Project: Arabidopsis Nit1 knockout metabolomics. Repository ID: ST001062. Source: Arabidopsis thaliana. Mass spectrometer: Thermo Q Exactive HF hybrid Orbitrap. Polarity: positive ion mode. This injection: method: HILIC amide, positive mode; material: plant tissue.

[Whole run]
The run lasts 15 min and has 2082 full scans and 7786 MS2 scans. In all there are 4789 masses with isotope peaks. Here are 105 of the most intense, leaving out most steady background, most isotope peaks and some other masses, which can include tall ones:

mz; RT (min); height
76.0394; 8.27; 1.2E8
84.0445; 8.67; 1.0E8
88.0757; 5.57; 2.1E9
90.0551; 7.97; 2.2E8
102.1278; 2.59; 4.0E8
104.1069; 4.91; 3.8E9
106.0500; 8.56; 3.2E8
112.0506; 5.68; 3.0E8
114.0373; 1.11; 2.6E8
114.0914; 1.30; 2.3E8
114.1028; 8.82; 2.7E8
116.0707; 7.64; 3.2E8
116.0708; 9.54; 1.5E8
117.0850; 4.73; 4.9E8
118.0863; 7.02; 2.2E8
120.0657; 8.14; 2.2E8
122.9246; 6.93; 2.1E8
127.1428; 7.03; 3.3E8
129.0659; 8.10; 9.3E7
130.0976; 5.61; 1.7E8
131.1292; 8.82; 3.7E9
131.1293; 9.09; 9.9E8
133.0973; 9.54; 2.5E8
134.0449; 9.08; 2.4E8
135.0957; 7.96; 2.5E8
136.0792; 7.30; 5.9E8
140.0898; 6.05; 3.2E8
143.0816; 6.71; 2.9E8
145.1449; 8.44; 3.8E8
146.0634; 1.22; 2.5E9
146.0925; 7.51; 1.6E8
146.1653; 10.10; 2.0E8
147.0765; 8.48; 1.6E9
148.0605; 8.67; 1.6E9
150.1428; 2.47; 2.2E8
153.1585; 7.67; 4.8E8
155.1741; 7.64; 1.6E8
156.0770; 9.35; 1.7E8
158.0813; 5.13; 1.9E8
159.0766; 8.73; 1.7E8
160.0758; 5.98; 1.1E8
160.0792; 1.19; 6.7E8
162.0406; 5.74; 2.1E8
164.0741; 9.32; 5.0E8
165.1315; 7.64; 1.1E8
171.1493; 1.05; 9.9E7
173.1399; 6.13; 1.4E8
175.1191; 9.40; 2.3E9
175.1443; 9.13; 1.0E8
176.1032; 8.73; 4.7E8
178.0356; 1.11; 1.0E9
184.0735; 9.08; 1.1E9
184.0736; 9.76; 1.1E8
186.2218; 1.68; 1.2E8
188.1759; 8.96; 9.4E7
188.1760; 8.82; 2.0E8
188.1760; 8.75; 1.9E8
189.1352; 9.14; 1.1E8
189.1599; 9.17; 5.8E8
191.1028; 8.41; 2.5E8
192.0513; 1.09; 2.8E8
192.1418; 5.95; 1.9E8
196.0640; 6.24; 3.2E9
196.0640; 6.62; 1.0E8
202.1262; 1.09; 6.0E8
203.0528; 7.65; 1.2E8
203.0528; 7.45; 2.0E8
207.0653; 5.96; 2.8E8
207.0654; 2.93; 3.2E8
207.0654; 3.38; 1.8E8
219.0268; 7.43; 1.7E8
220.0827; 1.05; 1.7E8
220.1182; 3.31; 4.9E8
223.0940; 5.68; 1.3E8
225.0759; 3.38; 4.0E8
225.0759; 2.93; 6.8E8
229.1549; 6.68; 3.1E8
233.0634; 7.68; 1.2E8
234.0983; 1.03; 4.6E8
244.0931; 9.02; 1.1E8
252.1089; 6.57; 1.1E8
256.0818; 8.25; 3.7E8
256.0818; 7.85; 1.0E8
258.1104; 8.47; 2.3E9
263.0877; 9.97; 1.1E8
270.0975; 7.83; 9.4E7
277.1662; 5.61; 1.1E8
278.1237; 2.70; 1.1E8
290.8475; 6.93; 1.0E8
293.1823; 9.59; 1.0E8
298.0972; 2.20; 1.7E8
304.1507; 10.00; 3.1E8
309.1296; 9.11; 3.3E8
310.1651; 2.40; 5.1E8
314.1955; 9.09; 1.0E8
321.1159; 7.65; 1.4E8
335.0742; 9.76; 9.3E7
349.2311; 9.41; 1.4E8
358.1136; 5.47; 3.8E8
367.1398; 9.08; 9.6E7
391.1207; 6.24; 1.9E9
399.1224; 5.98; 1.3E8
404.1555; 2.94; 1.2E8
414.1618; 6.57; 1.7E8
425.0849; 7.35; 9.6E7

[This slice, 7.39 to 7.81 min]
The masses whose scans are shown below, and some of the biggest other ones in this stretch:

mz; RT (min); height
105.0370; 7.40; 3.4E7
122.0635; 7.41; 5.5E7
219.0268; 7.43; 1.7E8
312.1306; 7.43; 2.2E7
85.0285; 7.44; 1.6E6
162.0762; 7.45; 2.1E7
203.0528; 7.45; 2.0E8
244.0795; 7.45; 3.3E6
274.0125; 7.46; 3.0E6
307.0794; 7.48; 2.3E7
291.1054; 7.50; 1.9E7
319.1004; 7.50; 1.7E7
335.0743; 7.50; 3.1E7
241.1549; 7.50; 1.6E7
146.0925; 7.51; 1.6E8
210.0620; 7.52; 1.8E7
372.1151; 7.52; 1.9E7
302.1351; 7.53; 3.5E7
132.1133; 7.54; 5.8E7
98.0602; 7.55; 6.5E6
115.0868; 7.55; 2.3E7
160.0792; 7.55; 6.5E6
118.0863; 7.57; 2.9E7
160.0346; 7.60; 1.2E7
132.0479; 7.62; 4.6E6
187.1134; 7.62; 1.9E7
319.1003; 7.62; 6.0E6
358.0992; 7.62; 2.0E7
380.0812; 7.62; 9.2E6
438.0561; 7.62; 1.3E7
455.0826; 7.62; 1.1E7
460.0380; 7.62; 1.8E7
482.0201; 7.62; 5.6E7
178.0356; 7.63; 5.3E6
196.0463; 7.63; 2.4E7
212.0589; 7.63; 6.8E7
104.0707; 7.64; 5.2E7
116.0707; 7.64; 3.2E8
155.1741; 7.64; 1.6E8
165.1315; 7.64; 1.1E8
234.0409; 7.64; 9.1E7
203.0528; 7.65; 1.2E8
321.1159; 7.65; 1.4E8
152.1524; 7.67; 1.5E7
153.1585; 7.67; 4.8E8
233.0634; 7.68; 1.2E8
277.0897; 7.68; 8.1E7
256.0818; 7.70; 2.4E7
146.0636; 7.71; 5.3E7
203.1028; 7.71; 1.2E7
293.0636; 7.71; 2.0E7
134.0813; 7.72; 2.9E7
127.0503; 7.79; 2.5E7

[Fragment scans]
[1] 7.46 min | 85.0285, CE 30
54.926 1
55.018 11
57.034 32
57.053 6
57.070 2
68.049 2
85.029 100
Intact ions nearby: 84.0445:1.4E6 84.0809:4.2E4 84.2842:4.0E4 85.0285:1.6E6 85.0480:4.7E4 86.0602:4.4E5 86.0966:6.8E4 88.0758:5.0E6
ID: Composition C4H5O2+; not identified further. This scan alone may not settle the call. Confidence 0.98.
Annotated peaks:
m/z 55.018 C3H3O+ (CH2O lost)
m/z 57.034 C3H5O+ (CO lost)
m/z 85.029 C4H5O2+ (precursor)

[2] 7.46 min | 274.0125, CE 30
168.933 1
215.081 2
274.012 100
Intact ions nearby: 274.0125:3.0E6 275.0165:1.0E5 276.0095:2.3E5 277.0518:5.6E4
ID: Composition C6H14KNNaO5S+; not identified further. This ion alone may not settle the call.

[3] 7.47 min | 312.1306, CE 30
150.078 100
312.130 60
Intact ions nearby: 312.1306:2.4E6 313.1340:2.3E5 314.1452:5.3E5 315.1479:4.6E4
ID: Ion C12H18N5O5+, likely [M+H]+ of C12H17N5O5; structure open. Confidence 0.94.
Ranked candidates for C12H17N5O5 [M+H]+:
CNc1ncnc2c1ncn2C1OC(CO)C(O)C(O)C1O: 15%
none of these: 85%
Annotated peaks:
m/z 150.078 C6H8N5+
m/z 312.130 C12H18N5O5+ (precursor)

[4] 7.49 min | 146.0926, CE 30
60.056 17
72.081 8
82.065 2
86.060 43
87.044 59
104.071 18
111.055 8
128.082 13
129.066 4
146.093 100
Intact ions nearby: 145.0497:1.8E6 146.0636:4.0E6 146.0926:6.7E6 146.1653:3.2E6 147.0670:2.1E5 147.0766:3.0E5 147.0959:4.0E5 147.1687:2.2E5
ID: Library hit: 4-guanidinobutanoic acid; C5H11N3O2; [M+H]+; NC(N)=NCCCC(=O)O. (Organic acids and derivatives > Carboxylic acids and derivatives).
Annotated peaks:
m/z 72.081 C4H10N+ (CH2N2O2 lost)
m/z 86.060 C4H8NO+ (CH4N2O lost)
m/z 87.044 C4H7O2+ from *CCCC(=O)O
m/z 104.071 C4H10NO2+ (CH2N2 lost)
m/z 111.055 C5H7N2O+ (H2O + NH3 lost)
m/z 128.082 C5H10N3O+ (H2O lost)
m/z 129.066 C5H9N2O2+ (NH3 lost)
m/z 146.093 C5H12N3O2+ (precursor)

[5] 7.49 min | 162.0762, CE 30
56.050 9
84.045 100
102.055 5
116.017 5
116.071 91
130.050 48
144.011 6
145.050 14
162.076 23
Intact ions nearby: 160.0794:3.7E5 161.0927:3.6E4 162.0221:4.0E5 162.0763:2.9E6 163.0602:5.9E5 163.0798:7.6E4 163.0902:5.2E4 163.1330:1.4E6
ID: Level 2: Glutamic acid gamma methyl ester | C6H11NO4 | [M+H]+ | COC(=O)CCC(N)C(=O)O.
Annotated peaks:
m/z 56.050 C3H6N+
m/z 84.045 C4H6NO+ (C2H6O3 lost)
m/z 102.055 C4H8NO2+ from *CCC(N)C(=O)O
m/z 116.071 C5H10NO2+ (CH2O2 lost)
m/z 130.050 C5H8NO3+ (CH4O lost)
m/z 145.050 C6H9O4+ (NH3 lost)
m/z 162.076 C6H12NO4+ (precursor)

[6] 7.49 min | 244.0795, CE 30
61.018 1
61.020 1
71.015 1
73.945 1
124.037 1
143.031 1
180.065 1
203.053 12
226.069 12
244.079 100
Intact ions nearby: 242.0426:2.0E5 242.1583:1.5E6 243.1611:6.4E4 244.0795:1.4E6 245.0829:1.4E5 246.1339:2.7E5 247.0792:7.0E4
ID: Ion C8H15NNaO6+, likely [M+Na]+ of C8H15NO6; structure open. Confidence 0.99. Class: Organooxygen compounds.
Ranked candidates for C8H15NO6 [M+Na]+:
N#CCC(O)C(O)C(O)C(O)C(O)CO (in silico): 15%
N-Acetyl-D-Mannosamine, CC(=O)NC(C=O)C(O)C(O)C(O)CO: 13%
N-acetylglucosamine, CC(=O)NC1C(O)OC(CO)C(O)C1O: 6%
none of these: 66%
Annotated peaks:
m/z 124.037 C4H7NNaO2+
m/z 143.031 C4H8NaO4+
m/z 203.053 C6H12NaO6+ (C2H3N lost)
m/z 226.069 C8H13NNaO5+ (H2O lost)
m/z 244.079 C8H15NNaO6+ (precursor)

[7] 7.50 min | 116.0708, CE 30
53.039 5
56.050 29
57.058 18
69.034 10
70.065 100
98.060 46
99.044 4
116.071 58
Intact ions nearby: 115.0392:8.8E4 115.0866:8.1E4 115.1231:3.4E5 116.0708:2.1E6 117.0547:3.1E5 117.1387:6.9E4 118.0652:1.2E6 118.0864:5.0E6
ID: Composition C5H10NO2+; not identified further. Possibly formed in the source. Confidence 1.00.
Annotated peaks:
m/z 53.039 C4H5+ (CH5NO2 lost)
m/z 56.050 C3H6N+ (C2H4O2 lost)
m/z 69.034 C4H5O+ (CH5NO lost)
m/z 70.065 C4H8N+ (CH2O2 lost)
m/z 98.060 C5H8NO+ (H2O lost)
m/z 99.044 C5H7O2+ (NH3 lost)
m/z 116.071 C5H10NO2+ (precursor)

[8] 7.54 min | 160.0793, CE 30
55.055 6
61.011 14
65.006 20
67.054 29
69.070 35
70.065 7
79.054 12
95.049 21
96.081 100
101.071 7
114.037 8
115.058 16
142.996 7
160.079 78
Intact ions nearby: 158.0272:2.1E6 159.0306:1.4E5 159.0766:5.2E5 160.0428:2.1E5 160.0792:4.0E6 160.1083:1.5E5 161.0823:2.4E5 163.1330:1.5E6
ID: Ion C7H14NOS+, likely [M+H]+ of C7H13NOS; structure open. Confidence 0.89.
Ranked candidates for C7H13NOS [M+H]+:
6-methylsulfinylhexanenitrile, C[S+]([O-])CCCCCC#N: 41%
6-(methylthio)hexanenitrile oxide, CSCCCCCC#[N+][O-]: 9%
none of these: 50%
Annotated peaks:
m/z 55.055 C4H7+
m/z 61.011 C2H5S+ (C5H9NO lost)
m/z 65.006 CH5OS+ (C6H9N lost)
m/z 67.054 C5H7+ (C2H7NOS lost)
m/z 69.070 C5H9+ (C2H5NOS lost)
m/z 70.065 C4H8N+ (C3H6OS lost)
m/z 79.054 C6H7+
m/z 95.049 C6H7O+
m/z 96.081 C6H10N+ (CH4OS lost)
m/z 114.037 C5H8NS+ (C2H6O lost)
m/z 115.058 C6H11S+ (CH3NO lost)
m/z 160.079 C7H14NOS+ (precursor)

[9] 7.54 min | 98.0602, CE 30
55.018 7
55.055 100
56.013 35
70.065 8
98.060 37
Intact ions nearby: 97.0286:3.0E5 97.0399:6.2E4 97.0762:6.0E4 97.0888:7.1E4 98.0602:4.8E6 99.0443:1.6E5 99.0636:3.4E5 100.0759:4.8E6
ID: Composition C5H8NO+; not identified further. Possibly formed in the source. Confidence 1.00.
Annotated peaks:
m/z 55.018 C3H3O+ (C2H5N lost)
m/z 55.055 C4H7+ (HNCO lost)
m/z 56.013 C2H2NO+ (C3H6 lost)
m/z 70.065 C4H8N+ (CO lost)
m/z 98.060 C5H8NO+ (precursor)

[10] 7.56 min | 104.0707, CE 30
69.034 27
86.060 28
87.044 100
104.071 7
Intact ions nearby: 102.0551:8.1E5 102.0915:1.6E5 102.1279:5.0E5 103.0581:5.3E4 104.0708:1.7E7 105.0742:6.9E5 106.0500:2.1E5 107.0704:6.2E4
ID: Composition C4H10NO2+; not identified further. Confidence 1.00.
Annotated peaks:
m/z 69.034 C4H5O+ (H2O + NH3 lost)
m/z 86.060 C4H8NO+ (H2O lost)
m/z 87.044 C4H7O2+ (NH3 lost)
m/z 104.071 C4H10NO2+ (precursor)

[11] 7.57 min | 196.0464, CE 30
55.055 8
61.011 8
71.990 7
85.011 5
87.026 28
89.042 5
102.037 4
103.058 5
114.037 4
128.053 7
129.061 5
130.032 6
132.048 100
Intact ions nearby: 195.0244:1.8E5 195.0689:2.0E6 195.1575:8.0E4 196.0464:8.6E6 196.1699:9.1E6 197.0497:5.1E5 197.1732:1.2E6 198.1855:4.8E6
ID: Ion C6H14NO2S2+, likely [M+H]+ of C6H13NO2S2; structure open. Confidence 0.97.
Annotated peaks:
m/z 55.055 C4H7+
m/z 61.011 C2H5S+
m/z 71.990 C2H2NS+
m/z 85.011 C4H5S+
m/z 87.026 C4H7S+
m/z 89.042 C4H9S+
m/z 102.037 C4H8NS+ (C2H6O2S lost)
m/z 103.058 C5H11S+ (CH3NO2S lost)
m/z 114.037 C5H8NS+
m/z 128.053 C6H10NS+
m/z 130.032 C5H8NOS+
m/z 132.048 C5H10NOS+ (CH4OS lost)

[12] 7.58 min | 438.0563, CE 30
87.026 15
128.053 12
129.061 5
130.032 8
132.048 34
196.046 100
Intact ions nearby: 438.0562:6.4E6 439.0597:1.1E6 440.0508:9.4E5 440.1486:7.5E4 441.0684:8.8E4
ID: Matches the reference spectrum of Glucoraphanin. Formula C12H23NO10S3, ion [M+H]+, structure CS(=O)CCCCC(=NOS(=O)(=O)O)SC1OC(CO)C(O)C(O)C1O. Isomers are not excluded. Compound class: Organic oxygen compounds > Organooxygen compounds.
Annotated peaks:
m/z 87.026 C4H7S+
m/z 128.053 C6H10NS+
m/z 130.032 C5H8NOS+
m/z 132.048 C5H10NOS+

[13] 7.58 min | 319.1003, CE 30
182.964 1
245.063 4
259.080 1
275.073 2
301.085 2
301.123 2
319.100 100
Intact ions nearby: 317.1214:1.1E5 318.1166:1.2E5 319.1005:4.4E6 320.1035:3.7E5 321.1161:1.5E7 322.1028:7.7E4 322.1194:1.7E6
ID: Ion C11H20NaO9+, likely [M+Na]+ of C11H20O9; structure open. Confidence 0.97.
Annotated peaks:
m/z 245.063 C8H14NaO7+ (C3H6O2 lost)
m/z 259.080 C9H16NaO7+ (C2H4O2 lost)
m/z 275.073 C9H16NaO8+ (C2H4O lost)
m/z 319.100 C11H20NaO9+ (precursor)

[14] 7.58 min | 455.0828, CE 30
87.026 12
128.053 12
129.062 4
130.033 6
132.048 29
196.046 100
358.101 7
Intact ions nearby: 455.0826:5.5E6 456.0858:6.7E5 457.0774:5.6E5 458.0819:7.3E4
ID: Appears at about the same time as scan 12, and together they fit one molecule, C12H23NO10S3, as [M+H]+ there and [M+NH4]+ here. [M+NH4]+ of Glucoraphanin (C12H23NO10S3); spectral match. CS(=O)CCCCC(=NOS(=O)(=O)O)SC1OC(CO)C(O)C(O)C1O. Compound class: Organic oxygen compounds > Organooxygen compounds.
Annotated peaks:
m/z 87.026 C4H7S+
m/z 128.053 C6H10NS+
m/z 130.033 C5H8NOS+
m/z 132.048 C5H10NOS+

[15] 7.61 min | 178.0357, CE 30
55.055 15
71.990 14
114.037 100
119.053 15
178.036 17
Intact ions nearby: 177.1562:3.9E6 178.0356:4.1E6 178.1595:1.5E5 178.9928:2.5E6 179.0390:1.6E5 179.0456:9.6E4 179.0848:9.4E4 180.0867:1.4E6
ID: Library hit: sulforaphane; C6H11NOS2; [M+H]+; CS(=O)CCCCN=C=S. Isomers are not excluded. Class: Organosulfur compounds > Sulfoxides.
Annotated peaks:
m/z 55.055 C4H7+
m/z 71.990 C2H2NS+
m/z 114.037 C5H8NS+ from *CCCCN=C=S
m/z 119.053 C5H11OS+ from *CCCCS(C)=O
m/z 178.036 C6H12NOS2+ (precursor)

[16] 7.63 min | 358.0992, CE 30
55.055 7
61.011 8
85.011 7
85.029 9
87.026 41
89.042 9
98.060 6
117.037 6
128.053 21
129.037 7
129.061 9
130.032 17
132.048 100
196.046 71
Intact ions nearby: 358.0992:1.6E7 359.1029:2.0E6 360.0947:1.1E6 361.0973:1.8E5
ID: Tentatively CS(=O)CCCCC(=NO)SC1OC(CO)C(O)C(O)C1O or a related isomer (C12H23NO7S2, [M+H]+). Confidence 0.54. Class: Organooxygen compounds.
Ranked candidates for C12H23NO7S2 [M+H]+:
CS(=O)CCCCC(=NO)SC1OC(CO)C(O)C(O)C1O: 40%
none of these: 60%
Annotated peaks:
m/z 55.055 C4H7+
m/z 61.011 C2H5S+
m/z 85.011 C4H5S+
m/z 85.029 C4H5O2+
m/z 87.026 C4H7S+
m/z 89.042 C4H9S+
m/z 98.060 C5H8NO+
m/z 117.037 C5H9OS+
m/z 128.053 C6H10NS+
m/z 129.037 C6H9OS+
m/z 130.032 C5H8NOS+
m/z 132.048 C5H10NOS+
m/z 196.046 C6H14NO2S2+

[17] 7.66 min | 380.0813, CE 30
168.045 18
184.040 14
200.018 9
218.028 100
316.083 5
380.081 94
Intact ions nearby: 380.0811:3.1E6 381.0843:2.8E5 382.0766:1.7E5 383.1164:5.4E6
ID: Elutes with scan 16, and the two masses fit one molecule, C12H23NO7S2, as [M+H]+ there and [M+Na]+ here. That would make the ion C12H23NNaO7S2+.
Ranked candidates for C12H23NO7S2 [M+Na]+:
CS(=O)CCCCC(=NO)SC1OC(CO)C(O)C(O)C1O: 47%
none of these: 53%
Annotated peaks:
m/z 200.018 C6H11NNaOS2+
m/z 218.028 C6H13NNaO2S2+
m/z 316.083 C11H19NNaO6S+ (CH4OS lost)
m/z 380.081 C12H23NNaO7S2+ (precursor)

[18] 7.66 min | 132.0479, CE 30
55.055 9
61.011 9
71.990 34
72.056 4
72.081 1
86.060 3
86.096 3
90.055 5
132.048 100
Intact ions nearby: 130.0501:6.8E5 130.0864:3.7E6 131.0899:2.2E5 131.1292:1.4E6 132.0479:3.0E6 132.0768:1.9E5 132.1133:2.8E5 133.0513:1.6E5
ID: Composition C5H10NOS+; not identified further. Confidence 1.00. Class: Isothiocyanates. Possibly formed in the source.
Annotated peaks:
m/z 55.055 C4H7+ (CH3NOS lost)
m/z 61.011 C2H5S+ (C3H5NO lost)
m/z 71.990 C2H2NS+ (C3H8O lost)
m/z 72.081 C4H10N+ (COS lost)
m/z 86.060 C4H8NO+ (CH2S lost)
m/z 132.048 C5H10NOS+ (precursor)

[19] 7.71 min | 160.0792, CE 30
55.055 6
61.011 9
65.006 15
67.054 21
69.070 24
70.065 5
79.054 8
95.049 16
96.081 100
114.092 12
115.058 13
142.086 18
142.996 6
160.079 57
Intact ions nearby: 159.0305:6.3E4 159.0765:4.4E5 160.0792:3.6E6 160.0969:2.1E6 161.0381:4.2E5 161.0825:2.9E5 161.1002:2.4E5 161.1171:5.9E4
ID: Ion C7H14NOS+, likely [M+H]+ of C7H13NOS; structure open. Confidence 0.83.
Ranked candidates for C7H13NOS [M+H]+:
6-methylsulfinylhexanenitrile, C[S+]([O-])CCCCCC#N: 61%
6-(methylthio)hexanenitrile oxide, CSCCCCCC#[N+][O-]: 7%
none of these: 32%
Annotated peaks:
m/z 55.055 C4H7+
m/z 61.011 C2H5S+ (C5H9NO lost)
m/z 65.006 CH5OS+ (C6H9N lost)
m/z 67.054 C5H7+ (C2H7NOS lost)
m/z 69.070 C5H9+ (C2H5NOS lost)
m/z 70.065 C4H8N+ (C3H6OS lost)
m/z 79.054 C6H7+
m/z 95.049 C6H7O+
m/z 96.081 C6H10N+ (CH4OS lost)
m/z 114.092 C6H12NO+ (CH2S lost)
m/z 115.058 C6H11S+ (CH3NO lost)
m/z 160.079 C7H14NOS+ (precursor)

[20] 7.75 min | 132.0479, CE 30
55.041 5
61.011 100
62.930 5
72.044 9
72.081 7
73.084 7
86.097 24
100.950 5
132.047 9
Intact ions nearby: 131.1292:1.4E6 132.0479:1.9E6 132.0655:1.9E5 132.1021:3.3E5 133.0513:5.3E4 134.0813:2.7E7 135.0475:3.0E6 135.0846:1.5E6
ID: Composition C5H10NOS+; not identified further. Confidence 1.00.
Annotated peaks:
m/z 61.011 C2H5S+ (C3H5NO lost)
m/z 72.044 C3H6NO+ (C2H4S lost)
m/z 72.081 C4H10N+ (COS lost)
m/z 132.047 C5H10NOS+ (precursor)

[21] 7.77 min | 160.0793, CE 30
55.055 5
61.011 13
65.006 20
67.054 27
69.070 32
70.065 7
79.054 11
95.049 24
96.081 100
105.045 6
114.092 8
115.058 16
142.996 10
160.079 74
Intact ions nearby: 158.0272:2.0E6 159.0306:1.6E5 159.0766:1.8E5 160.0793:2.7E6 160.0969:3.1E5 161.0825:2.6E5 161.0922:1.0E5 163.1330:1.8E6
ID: Ion C7H14NOS+, likely [M+H]+ of C7H13NOS; structure open. Confidence 0.84.
Ranked candidates for C7H13NOS [M+H]+:
6-methylsulfinylhexanenitrile, C[S+]([O-])CCCCCC#N: 61%
6-(methylthio)hexanenitrile oxide, CSCCCCCC#[N+][O-]: 7%
none of these: 32%
Annotated peaks:
m/z 55.055 C4H7+
m/z 61.011 C2H5S+ (C5H9NO lost)
m/z 65.006 CH5OS+ (C6H9N lost)
m/z 67.054 C5H7+ (C2H7NOS lost)
m/z 69.070 C5H9+ (C2H5NOS lost)
m/z 70.065 C4H8N+ (C3H6OS lost)
m/z 79.054 C6H7+
m/z 95.049 C6H7O+
m/z 96.081 C6H10N+ (CH4OS lost)
m/z 114.092 C6H12NO+ (CH2S lost)
m/z 115.058 C6H11S+ (CH3NO lost)
m/z 160.079 C7H14NOS+ (precursor)

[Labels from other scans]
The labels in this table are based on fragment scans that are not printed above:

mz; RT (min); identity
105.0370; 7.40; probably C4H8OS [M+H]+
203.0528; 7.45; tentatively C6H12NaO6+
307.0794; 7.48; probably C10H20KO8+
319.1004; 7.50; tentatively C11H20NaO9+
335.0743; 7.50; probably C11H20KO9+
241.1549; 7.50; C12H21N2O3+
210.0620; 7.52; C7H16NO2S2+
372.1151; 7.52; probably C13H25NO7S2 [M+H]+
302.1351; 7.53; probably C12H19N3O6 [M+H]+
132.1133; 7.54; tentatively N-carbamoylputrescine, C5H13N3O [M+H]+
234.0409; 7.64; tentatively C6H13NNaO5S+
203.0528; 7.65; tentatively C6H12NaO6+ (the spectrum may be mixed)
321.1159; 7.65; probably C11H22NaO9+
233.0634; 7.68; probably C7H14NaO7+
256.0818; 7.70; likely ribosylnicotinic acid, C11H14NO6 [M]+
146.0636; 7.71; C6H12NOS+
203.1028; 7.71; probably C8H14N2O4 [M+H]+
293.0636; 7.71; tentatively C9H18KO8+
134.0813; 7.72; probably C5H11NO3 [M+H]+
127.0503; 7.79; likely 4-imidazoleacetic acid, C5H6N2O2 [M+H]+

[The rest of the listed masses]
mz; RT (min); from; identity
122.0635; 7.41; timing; probably [M+NH4]+ of the molecule that gives 105.0370 (C4H8OS)
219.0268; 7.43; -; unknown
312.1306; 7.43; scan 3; probably C12H17N5O5 [M+H]+
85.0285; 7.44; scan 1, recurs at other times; probably C4H5O2+ (perhaps background, or a peak's tail)
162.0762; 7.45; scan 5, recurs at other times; putatively Glutamic acid gamma methyl ester, C6H11NO4 [M+H]+ (perhaps background, or a peak's tail)
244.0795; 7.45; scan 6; probably C8H15NO6 [M+Na]+
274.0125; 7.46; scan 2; probably C6H14KNNaO5S+
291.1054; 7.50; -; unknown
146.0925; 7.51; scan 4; putatively 4-guanidinobutanoic acid, C5H11N3O2 [M+H]+
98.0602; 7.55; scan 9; C5H8NO+
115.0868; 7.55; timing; probably [M+H-NH3]+ of the molecule that gives 132.1133 (tentatively N-carbamoylputrescine)
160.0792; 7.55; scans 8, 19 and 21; probably C7H13NOS [M+H]+
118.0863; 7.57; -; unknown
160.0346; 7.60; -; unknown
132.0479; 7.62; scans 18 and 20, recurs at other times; C5H10NOS+ (perhaps background, or a peak's tail)
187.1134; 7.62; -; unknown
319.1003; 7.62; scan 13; probably C11H20O9 [M+Na]+
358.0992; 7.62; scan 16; tentatively CS(=O)CCCCC(=NO)SC1OC(CO)C(O)C(O)C1O or an isomer, C12H23NO7S2 [M+H]+
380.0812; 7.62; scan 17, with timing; probably [M+Na]+ of the molecule that gives 358.0992 (tentatively CS(=O)CCCCC(=NO)SC1OC(CO)C(O)C(O)C1O or an isomer)
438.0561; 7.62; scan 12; putatively Glucoraphanin, C12H23NO10S3 [M+H]+
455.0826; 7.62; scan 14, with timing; probably [M+NH4]+ of the molecule that gives 438.0561 (putatively Glucoraphanin)
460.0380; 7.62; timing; probably [M+Na]+ of the molecule that gives 438.0561 (putatively Glucoraphanin)
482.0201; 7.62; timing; probably [M+2Na-H]+ of the molecule that gives 438.0561 (putatively Glucoraphanin)
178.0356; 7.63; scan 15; putatively sulforaphane, C6H11NOS2 [M+H]+
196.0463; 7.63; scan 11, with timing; C6H14NO2S2+, probably an in-source fragment of the molecule that gives 438.0561 (putatively Glucoraphanin)
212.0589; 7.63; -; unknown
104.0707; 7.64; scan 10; C4H10NO2+
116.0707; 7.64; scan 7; C5H10NO2+
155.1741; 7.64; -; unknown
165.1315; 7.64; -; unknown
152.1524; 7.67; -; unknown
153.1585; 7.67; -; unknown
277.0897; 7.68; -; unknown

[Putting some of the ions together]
- At 7.40 min, 2 masses probably come from one molecule, C4H8OS: 105.0370 [M+H]+ and 122.0635 [M+NH4]+.
- At 7.54 min, 2 masses probably come from one molecule, tentatively N-carbamoylputrescine (C5H13N3O): 132.1133 [M+H]+ and 115.0868 [M+H-NH3]+.
- At 7.62 min, 5 masses probably come from one molecule, putatively Glucoraphanin (C12H23NO10S3): 438.0561 [M+H]+, 460.0380 [M+Na]+, 455.0826 [M+NH4]+, 482.0201 [M+2Na-H]+ and 196.0463 fragment.
- At 7.62 min, 2 masses probably come from one molecule, tentatively CS(=O)CCCCC(=NO)SC1OC(CO)C(O)C(O)C1O or an isomer (C12H23NO7S2): 358.0992 [M+H]+ and 380.0812 [M+Na]+.